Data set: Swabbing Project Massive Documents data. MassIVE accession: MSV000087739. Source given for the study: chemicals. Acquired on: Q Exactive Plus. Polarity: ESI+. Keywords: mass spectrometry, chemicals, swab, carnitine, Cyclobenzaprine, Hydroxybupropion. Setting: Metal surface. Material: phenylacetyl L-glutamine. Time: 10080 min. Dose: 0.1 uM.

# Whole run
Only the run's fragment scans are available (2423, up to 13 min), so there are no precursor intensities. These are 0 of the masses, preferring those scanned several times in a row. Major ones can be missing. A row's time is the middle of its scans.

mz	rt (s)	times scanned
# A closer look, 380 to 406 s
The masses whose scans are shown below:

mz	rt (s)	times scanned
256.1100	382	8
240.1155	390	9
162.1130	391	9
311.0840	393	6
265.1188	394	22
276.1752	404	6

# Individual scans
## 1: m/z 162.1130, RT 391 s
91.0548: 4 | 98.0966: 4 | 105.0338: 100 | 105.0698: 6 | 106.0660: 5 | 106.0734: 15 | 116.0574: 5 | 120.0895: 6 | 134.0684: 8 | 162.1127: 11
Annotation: Peaks explained: 98.0966 C6H12N+, 91.0548 C7H7+. Tentative composition C7H16NO3+. Much of the strong signal is not assigned to this ion.

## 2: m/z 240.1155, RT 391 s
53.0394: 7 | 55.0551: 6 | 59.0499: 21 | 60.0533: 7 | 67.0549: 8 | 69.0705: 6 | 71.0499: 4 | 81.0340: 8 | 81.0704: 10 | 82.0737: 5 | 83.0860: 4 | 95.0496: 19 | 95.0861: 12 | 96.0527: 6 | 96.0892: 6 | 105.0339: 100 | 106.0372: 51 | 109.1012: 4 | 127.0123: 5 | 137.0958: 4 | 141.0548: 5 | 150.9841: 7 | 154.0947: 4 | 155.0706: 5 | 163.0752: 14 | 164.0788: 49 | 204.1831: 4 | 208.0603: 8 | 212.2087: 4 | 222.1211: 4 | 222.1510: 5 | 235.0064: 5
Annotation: Tentative composition C13H19ClNO+. A better scan would help confirm this.

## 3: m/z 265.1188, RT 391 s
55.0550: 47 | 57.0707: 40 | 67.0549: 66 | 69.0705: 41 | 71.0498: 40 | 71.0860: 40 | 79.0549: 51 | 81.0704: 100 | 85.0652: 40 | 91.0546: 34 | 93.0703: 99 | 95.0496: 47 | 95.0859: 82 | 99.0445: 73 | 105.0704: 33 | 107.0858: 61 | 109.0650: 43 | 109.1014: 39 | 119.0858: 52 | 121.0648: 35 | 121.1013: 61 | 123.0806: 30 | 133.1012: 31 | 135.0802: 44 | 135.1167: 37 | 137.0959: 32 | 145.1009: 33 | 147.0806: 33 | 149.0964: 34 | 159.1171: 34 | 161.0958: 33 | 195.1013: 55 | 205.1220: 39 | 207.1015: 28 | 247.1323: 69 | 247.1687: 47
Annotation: The ion is C13H17N2O4+. A better scan would help confirm this.

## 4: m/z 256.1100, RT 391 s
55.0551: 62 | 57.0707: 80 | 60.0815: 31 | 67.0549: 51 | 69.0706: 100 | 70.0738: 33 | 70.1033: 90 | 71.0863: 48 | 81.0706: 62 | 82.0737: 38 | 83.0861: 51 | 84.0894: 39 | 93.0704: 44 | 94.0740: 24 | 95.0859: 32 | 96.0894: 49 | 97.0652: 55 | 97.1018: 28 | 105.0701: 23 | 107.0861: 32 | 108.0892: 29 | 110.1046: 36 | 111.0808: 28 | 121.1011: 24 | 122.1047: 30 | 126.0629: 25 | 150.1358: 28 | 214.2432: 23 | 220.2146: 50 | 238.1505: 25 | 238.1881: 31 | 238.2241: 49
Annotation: Fragment formulas: 97.0652 C6H9O+, 83.0861 C6H11+, 81.0706 C6H9+, 69.0706 C5H9+, 57.0707 C4H9+, 55.0551 C4H7+. Tentative composition C13H19ClNO2+.

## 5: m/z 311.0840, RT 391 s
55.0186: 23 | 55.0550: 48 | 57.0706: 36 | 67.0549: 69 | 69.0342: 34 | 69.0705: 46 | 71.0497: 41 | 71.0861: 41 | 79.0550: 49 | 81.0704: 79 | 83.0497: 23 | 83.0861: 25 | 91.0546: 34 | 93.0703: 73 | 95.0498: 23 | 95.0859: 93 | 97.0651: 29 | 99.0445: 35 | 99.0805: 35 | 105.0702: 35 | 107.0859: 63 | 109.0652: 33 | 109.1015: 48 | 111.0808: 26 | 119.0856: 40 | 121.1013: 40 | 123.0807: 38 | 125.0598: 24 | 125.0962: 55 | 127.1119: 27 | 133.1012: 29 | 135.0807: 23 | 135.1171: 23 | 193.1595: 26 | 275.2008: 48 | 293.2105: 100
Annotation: Small ions: 107.0859 C8H11+, 95.0859 C7H11+, 93.0703 C7H9+, 81.0704 C6H9+, 67.0549 C5H7+.

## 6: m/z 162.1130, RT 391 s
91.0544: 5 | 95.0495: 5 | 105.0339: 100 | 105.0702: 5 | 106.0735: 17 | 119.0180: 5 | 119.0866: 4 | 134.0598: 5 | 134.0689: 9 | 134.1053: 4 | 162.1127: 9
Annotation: The ion is C7H16NO3+. A better scan would help confirm this. Much of the strong signal is not assigned to this ion.

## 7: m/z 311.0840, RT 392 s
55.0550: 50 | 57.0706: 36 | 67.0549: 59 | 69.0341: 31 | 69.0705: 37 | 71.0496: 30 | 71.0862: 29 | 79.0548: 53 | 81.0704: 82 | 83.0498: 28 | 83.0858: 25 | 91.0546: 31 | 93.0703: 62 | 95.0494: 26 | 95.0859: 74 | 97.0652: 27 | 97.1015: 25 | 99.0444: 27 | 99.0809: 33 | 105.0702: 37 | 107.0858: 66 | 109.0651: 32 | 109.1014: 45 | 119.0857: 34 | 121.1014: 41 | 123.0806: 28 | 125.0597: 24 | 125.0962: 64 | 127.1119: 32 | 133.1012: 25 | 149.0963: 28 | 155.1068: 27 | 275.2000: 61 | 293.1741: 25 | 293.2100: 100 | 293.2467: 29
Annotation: Small ions: 107.0858 C8H11+, 95.0859 C7H11+, 93.0703 C7H9+, 81.0704 C6H9+, 67.0549 C5H7+.

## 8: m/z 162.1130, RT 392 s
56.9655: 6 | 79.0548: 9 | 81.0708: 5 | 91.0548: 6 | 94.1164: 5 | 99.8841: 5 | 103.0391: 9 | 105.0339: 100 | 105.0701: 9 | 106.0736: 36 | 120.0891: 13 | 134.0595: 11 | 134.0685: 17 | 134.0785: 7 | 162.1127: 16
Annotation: Tentative composition C7H16NO3+. Much of the strong signal is not assigned to this ion.

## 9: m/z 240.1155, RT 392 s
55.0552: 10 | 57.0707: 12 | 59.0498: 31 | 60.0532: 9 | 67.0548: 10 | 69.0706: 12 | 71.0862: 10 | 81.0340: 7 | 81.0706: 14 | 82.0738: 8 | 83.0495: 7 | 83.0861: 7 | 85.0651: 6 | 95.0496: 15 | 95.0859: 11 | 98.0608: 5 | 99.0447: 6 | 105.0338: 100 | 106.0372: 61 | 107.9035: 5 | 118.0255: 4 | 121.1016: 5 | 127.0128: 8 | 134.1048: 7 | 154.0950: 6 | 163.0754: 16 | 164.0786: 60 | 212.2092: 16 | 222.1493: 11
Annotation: Tentative composition C13H19ClNO+. A better scan would help confirm this.

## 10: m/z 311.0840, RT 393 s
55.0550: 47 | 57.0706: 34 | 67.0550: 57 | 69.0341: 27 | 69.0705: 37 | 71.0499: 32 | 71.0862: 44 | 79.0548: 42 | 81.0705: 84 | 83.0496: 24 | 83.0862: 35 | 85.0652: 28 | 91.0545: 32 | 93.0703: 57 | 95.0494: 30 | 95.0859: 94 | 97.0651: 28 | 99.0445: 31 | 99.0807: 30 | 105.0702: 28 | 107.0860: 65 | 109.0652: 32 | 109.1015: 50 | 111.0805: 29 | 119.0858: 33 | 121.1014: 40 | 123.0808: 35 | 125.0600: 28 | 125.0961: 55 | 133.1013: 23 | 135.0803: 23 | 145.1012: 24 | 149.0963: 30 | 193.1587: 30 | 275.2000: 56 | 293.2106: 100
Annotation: Small ions: 107.0860 C8H11+, 95.0859 C7H11+, 93.0703 C7H9+, 81.0705 C6H9+, 67.0550 C5H7+.

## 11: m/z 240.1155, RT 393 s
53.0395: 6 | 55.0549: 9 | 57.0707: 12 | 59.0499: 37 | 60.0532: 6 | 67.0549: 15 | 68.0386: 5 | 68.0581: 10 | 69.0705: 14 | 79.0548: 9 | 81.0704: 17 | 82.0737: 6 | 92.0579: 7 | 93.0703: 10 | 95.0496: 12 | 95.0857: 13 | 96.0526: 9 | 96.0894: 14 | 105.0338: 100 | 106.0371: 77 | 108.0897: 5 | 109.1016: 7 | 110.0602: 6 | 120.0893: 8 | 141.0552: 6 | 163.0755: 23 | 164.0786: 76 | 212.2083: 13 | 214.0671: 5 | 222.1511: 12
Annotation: Ion C13H19ClNO+, likely [M+H]+ of C13H18ClNO; structure open. A better scan would help confirm this.

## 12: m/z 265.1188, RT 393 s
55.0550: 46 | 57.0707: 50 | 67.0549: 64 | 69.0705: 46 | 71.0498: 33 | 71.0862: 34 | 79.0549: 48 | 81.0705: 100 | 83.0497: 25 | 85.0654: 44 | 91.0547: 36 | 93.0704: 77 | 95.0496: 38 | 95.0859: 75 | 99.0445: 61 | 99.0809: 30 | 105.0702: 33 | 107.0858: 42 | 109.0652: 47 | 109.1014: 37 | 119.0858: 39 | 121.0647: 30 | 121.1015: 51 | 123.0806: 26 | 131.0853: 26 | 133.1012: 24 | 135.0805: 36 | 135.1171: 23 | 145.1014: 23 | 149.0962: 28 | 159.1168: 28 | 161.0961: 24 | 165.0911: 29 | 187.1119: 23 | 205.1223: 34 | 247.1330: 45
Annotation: The ion is C13H17N2O4+. A better scan would help confirm this.

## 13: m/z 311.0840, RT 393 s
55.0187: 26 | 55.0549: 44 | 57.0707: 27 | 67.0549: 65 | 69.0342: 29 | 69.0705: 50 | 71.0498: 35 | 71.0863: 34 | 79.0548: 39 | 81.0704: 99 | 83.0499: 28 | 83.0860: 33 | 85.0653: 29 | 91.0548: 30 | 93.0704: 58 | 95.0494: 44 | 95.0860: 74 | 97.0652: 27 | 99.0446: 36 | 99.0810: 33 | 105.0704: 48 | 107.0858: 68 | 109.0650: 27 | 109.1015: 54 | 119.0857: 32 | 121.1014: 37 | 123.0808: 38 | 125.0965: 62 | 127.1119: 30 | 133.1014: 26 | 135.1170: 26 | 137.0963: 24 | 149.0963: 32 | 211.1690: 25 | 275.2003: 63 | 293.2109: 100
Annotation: Small ions: 107.0858 C8H11+, 95.0860 C7H11+, 93.0704 C7H9+, 81.0704 C6H9+, 67.0549 C5H7+.

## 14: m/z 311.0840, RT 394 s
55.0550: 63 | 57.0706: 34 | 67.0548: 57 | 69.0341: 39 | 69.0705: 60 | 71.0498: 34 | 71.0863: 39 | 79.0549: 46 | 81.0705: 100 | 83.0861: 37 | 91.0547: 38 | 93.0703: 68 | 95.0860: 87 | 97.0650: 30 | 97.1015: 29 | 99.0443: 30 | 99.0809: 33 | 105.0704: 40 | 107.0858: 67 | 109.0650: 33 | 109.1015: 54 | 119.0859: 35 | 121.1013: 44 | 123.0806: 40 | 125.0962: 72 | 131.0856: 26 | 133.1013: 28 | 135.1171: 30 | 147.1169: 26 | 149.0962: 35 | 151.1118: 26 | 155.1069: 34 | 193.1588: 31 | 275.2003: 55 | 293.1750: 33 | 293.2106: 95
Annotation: Small ions: 107.0858 C8H11+, 95.0860 C7H11+, 93.0703 C7H9+, 81.0705 C6H9+, 55.0550 C4H7+.

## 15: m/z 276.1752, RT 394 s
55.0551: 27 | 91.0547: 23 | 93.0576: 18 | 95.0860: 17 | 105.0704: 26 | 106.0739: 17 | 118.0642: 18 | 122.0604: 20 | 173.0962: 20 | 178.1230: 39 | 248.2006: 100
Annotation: Tentative composition C20H22N+. A better scan would help confirm this.

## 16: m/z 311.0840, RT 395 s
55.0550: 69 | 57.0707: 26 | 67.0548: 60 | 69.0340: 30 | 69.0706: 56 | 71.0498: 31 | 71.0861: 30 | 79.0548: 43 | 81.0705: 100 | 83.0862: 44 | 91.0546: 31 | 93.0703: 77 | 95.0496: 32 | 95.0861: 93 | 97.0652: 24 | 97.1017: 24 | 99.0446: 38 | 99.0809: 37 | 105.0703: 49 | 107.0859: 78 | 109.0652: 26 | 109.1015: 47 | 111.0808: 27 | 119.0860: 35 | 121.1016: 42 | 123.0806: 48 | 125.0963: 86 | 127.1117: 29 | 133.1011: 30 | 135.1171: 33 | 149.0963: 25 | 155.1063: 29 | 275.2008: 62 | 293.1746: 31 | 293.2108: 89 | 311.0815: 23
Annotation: Small ions: 107.0859 C8H11+, 95.0861 C7H11+, 93.0703 C7H9+, 81.0705 C6H9+, 55.0550 C4H7+.

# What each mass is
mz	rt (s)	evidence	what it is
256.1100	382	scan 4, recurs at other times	tentatively C13H19ClNO2+ (perhaps background, or a peak's tail)
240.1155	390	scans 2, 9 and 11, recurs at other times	probably C13H18ClNO [M+H]+ (perhaps background, or a peak's tail)
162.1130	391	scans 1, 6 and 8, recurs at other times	tentatively C7H16NO3+ (the spectrum may be mixed) (perhaps background, or a peak's tail)
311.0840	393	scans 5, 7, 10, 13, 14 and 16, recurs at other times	unassigned (perhaps background, or a peak's tail)
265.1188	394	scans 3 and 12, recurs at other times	probably C13H17N2O4+ (perhaps background, or a peak's tail)
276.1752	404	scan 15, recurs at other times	tentatively C20H22N+ (perhaps background, or a peak's tail)